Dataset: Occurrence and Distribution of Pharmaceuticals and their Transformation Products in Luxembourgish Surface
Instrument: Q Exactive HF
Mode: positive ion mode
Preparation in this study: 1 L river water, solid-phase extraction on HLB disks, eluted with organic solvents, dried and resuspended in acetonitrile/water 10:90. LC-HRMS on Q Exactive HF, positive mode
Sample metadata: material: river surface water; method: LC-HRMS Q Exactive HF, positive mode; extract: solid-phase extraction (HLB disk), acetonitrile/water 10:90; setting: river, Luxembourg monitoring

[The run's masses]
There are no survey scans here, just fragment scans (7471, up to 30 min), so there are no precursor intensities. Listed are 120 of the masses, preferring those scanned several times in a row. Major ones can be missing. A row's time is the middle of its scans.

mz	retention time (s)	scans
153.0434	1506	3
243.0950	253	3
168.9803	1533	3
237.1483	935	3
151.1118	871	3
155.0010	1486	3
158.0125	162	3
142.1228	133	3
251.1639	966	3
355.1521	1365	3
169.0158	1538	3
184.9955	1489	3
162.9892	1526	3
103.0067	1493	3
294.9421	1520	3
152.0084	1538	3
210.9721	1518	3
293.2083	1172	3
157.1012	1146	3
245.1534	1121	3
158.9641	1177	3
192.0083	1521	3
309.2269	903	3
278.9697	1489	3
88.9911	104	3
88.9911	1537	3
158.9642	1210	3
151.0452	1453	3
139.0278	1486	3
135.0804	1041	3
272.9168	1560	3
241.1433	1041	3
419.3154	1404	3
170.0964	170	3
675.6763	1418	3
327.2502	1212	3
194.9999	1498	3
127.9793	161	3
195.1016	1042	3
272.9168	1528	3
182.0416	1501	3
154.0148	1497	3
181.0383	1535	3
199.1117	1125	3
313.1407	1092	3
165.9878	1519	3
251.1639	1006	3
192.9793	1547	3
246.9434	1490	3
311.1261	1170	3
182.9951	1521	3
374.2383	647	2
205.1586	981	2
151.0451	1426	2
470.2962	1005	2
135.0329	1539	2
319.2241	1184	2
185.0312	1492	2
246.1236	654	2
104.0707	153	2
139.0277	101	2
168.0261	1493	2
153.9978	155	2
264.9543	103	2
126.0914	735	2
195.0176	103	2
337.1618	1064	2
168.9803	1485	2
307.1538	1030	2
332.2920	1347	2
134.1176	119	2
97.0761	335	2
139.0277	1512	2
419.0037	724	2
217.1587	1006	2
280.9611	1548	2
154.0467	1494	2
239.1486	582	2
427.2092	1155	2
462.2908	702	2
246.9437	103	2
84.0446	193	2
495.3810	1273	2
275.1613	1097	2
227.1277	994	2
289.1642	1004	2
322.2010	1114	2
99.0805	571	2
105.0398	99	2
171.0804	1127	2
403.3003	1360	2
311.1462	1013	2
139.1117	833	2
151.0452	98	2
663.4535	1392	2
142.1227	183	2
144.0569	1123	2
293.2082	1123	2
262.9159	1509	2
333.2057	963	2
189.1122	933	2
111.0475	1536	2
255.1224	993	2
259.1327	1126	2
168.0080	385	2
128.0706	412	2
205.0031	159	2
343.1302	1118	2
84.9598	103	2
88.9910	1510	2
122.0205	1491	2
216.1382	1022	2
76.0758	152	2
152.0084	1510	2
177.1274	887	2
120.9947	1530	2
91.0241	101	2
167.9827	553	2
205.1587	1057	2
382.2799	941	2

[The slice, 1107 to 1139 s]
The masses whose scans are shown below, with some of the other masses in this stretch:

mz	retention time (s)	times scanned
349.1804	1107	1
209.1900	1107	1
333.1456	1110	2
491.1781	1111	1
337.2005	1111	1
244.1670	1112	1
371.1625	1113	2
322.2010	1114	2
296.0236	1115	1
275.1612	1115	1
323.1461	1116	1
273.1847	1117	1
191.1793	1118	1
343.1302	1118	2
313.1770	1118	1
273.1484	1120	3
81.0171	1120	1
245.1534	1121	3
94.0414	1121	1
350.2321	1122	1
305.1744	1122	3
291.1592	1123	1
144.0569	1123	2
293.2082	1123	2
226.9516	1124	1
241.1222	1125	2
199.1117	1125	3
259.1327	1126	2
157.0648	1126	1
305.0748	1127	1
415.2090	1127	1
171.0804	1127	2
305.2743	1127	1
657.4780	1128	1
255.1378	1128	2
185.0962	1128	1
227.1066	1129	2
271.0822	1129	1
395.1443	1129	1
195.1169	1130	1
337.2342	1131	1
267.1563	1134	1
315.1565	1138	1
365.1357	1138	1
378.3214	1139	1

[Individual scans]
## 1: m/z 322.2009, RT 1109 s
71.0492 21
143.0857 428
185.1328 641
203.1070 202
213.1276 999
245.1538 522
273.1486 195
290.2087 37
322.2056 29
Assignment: Ion C18H28NO4+, likely [M+NH4]+ of C18H24O4; structure open.
Assigned peaks: 143.0857 C11H11+; 185.1328 C14H17+; 203.1070 C13H15O2+; 213.1276 C15H17O+; 245.1538 C16H21O2+; 273.1486 C17H21O3+; 322.2056 C18H28NO4+ precursor

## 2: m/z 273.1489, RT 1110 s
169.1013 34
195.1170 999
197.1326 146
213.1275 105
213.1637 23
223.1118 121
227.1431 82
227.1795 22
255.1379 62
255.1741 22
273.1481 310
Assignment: Composition C17H21O3+; not identified further.
Assigned peaks: 195.1170 C15H15+; 197.1326 C15H17+; 213.1275 C15H17O+; 223.1118 C16H15O+; 227.1431 C16H19O+; 255.1379 C17H19O2+; 273.1481 C17H21O3+ precursor

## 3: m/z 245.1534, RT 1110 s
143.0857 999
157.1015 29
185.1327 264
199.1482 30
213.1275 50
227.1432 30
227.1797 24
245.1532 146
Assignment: Composition C16H21O2+; not identified further.
Assigned peaks: 143.0857 C11H11+; 185.1327 C14H17+; 213.1275 C15H17O+; 245.1532 C16H21O2+ precursor

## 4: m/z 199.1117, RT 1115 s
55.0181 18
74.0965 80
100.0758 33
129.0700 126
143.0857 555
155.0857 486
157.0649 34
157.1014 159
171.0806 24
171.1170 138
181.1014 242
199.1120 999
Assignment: Composition C14H15O+; not identified further.
Assigned peaks: 129.0700 C10H9+; 143.0857 C11H11+; 155.0857 C12H11+; 157.0649 C11H9O+; 157.1014 C12H13+; 171.0806 C12H11O+; 171.1170 C13H15+; 181.1014 C14H13+; 199.1120 C14H15O+ precursor

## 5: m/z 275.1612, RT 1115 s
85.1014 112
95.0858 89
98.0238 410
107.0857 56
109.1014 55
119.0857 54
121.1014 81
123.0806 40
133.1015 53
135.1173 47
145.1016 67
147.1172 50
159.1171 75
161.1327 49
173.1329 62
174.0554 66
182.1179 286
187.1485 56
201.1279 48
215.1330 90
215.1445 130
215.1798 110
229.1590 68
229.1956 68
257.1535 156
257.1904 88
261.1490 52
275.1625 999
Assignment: Composition C15H24NaO3+; not identified further. Another ion of the same compound would help confirm this.

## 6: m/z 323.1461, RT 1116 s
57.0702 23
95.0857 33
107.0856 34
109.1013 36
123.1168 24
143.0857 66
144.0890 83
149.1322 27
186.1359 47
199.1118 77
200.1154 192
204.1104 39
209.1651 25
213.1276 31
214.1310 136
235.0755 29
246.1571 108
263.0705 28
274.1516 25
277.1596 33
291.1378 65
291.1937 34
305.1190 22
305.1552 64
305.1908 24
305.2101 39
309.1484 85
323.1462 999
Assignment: Ion formula probably C15H24NaO6+. This scan alone may not settle the call.

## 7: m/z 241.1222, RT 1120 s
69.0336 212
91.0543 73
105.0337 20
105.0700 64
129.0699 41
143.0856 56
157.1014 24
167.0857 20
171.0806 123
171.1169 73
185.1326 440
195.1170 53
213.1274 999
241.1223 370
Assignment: Composition C16H17O2+; not identified further.
Assigned peaks: 69.0336 C4H5O+; 91.0543 C7H7+; 105.0700 C8H9+; 129.0699 C10H9+; 143.0856 C11H11+; 171.0806 C12H11O+; 171.1169 C13H15+; 185.1326 C14H17+; 195.1170 C15H15+; 213.1274 C15H17O+; 241.1223 C16H17O2+ precursor

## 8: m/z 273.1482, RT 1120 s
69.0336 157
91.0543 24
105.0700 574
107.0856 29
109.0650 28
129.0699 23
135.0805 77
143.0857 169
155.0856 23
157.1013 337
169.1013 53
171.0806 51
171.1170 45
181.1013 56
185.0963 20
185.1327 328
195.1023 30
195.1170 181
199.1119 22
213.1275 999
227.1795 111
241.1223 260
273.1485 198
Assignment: Composition C17H21O3+; not identified further.
Assigned peaks: 69.0336 C4H5O+; 105.0700 C8H9+; 135.0805 C9H11O+; 143.0857 C11H11+; 157.1013 C12H13+; 169.1013 C13H13+; 171.0806 C12H11O+; 171.1170 C13H15+; 181.1013 C14H13+; 185.1327 C14H17+; 195.1170 C15H15+; 213.1275 C15H17O+; 241.1223 C16H17O2+; 273.1485 C17H21O3+ precursor

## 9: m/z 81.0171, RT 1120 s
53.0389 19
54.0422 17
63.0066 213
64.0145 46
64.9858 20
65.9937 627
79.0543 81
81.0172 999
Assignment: Losses from the precursor: H2O to 63.0066. Formula: undetermined. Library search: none.

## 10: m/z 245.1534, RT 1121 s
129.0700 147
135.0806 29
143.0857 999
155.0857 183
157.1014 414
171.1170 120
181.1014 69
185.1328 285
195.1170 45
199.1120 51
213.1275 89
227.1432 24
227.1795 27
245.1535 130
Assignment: Composition C16H21O2+; not identified further.
Assigned peaks: 129.0700 C10H9+; 143.0857 C11H11+; 155.0857 C12H11+; 157.1014 C12H13+; 171.1170 C13H15+; 181.1014 C14H13+; 185.1328 C14H17+; 195.1170 C15H15+; 199.1120 C14H15O+; 213.1275 C15H17O+; 245.1535 C16H21O2+ precursor

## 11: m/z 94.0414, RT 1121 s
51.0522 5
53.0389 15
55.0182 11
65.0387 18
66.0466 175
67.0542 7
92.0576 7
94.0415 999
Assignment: Losses from the precursor: CO to 66.0466. Fragments with one fitting formula: 65.0387 C5H5+, 55.0182 C3H3O+, 53.0389 C4H5+. Formula: undetermined. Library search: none.

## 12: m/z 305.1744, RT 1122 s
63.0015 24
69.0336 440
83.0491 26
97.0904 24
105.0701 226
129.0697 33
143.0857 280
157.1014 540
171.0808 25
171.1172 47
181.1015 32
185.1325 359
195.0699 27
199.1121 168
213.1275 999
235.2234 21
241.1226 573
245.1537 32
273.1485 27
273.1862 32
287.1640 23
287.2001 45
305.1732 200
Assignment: Composition C18H25O4+; not identified further.
Assigned peaks: 69.0336 C4H5O+; 105.0701 C8H9+; 143.0857 C11H11+; 157.1014 C12H13+; 171.1172 C13H15+; 185.1325 C14H17+; 199.1121 C14H15O+; 213.1275 C15H17O+; 241.1226 C16H17O2+; 305.1732 C18H25O4+ precursor

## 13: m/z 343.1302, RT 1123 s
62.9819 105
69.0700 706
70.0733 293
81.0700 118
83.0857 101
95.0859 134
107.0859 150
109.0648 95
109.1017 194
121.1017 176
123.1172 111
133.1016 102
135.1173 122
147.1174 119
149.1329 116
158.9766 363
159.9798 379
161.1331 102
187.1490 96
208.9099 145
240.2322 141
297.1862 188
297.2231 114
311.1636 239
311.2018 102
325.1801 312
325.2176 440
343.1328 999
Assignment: This mass peaks at the same time as that of scan 1, and together they fit one molecule, C18H24O4, as [M+NH4]+ there and [M+K]+ here. So this ion is probably C18H24KO4+.

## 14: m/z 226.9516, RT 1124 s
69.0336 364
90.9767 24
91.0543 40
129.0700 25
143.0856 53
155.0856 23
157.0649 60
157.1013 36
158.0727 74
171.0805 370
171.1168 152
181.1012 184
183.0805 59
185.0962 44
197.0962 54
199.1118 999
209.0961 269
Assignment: Likely salt cluster ion. This scan alone may not settle the call.

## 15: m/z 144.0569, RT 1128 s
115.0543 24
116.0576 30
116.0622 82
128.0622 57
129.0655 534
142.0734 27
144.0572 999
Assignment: Losses from the precursor: CO to 116.0622. Formula: undetermined. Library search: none.

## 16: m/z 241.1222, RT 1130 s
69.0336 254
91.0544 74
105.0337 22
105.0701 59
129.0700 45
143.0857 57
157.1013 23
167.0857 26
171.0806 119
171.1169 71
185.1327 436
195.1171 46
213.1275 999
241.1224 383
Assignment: Composition C16H17O2+; not identified further.
Assigned peaks: 69.0336 C4H5O+; 91.0544 C7H7+; 105.0701 C8H9+; 129.0700 C10H9+; 143.0857 C11H11+; 171.0806 C12H11O+; 171.1169 C13H15+; 185.1327 C14H17+; 195.1171 C15H15+; 213.1275 C15H17O+; 241.1224 C16H17O2+ precursor

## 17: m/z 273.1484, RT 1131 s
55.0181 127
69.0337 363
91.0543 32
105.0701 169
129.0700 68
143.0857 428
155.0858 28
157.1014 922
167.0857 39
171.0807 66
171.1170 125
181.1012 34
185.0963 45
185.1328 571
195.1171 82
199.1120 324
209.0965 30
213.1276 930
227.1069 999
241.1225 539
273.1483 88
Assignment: Composition C17H21O3+; not identified further.
Assigned peaks: 55.0181 C3H3O+; 69.0337 C4H5O+; 105.0701 C8H9+; 129.0700 C10H9+; 143.0857 C11H11+; 157.1014 C12H13+; 171.0807 C12H11O+; 171.1170 C13H15+; 185.0963 C13H13O+; 185.1328 C14H17+; 195.1171 C15H15+; 199.1120 C14H15O+; 213.1276 C15H17O+; 227.1069 C15H15O2+; 241.1225 C16H17O2+; 273.1483 C17H21O3+ precursor

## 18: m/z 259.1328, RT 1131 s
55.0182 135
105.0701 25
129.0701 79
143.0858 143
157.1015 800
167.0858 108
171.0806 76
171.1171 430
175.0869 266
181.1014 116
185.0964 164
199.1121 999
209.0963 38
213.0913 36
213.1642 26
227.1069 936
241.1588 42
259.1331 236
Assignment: Composition C16H19O3+; not identified further.
Assigned peaks: 55.0182 C3H3O+; 129.0701 C10H9+; 143.0858 C11H11+; 157.1015 C12H13+; 167.0858 C13H11+; 171.0806 C12H11O+; 171.1171 C13H15+; 181.1014 C14H13+; 185.0964 C13H13O+; 199.1121 C14H15O+; 227.1069 C15H15O2+; 259.1331 C16H19O3+ precursor

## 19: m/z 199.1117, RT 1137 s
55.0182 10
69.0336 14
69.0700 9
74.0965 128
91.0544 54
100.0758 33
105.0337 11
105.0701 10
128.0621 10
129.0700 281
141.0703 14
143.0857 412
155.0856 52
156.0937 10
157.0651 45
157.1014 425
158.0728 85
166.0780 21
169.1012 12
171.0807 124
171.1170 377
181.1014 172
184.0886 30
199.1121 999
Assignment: Composition C14H15O+; not identified further.
Assigned peaks: 91.0544 C7H7+; 129.0700 C10H9+; 143.0857 C11H11+; 155.0856 C12H11+; 157.0651 C11H9O+; 157.1014 C12H13+; 158.0728 C11H10O+•; 171.0807 C12H11O+; 171.1170 C13H15+; 181.1014 C14H13+; 199.1121 C14H15O+ precursor

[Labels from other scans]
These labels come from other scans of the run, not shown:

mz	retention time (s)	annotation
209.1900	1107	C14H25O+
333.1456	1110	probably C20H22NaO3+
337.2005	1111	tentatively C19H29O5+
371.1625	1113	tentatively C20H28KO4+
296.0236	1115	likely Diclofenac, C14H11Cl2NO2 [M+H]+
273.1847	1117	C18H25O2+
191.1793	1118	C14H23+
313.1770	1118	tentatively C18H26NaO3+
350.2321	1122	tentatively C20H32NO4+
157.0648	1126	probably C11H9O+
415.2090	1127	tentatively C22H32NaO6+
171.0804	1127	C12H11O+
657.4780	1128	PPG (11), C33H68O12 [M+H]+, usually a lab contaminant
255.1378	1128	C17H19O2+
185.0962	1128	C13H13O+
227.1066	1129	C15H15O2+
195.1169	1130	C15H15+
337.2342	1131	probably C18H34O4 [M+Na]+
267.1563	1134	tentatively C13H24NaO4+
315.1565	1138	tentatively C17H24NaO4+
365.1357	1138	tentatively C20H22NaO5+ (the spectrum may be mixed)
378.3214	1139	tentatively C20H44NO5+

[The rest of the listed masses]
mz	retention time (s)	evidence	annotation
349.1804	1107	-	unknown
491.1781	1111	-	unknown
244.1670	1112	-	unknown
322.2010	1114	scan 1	probably C18H24O4 [M+NH4]+
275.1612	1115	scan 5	probably C15H24NaO3+
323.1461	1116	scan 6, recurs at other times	tentatively C15H24NaO6+ (perhaps background, or a peak's tail)
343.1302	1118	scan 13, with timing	probably [M+K]+ of the molecule that gives 322.2010 (C18H24O4)
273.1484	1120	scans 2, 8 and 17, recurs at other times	C17H21O3+ (perhaps background, or a peak's tail)
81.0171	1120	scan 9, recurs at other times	unknown (perhaps background, or a peak's tail)
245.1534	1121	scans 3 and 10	C16H21O2+
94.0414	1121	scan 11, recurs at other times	unknown (perhaps background, or a peak's tail)
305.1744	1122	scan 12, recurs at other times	C18H25O4+ (perhaps background, or a peak's tail)
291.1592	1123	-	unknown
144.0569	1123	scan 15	unknown
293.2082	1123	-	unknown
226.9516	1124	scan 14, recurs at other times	probably a salt cluster ion (perhaps background, or a peak's tail)
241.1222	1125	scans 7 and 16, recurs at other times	C16H17O2+ (perhaps background, or a peak's tail)
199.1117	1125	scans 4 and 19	C14H15O+
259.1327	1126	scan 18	C16H19O3+
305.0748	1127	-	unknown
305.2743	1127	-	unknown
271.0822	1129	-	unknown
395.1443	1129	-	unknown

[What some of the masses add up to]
- At 1114 s, 2 masses probably come from one molecule, C18H24O4: 322.2010 [M+NH4]+ and 343.1302 [M+K]+.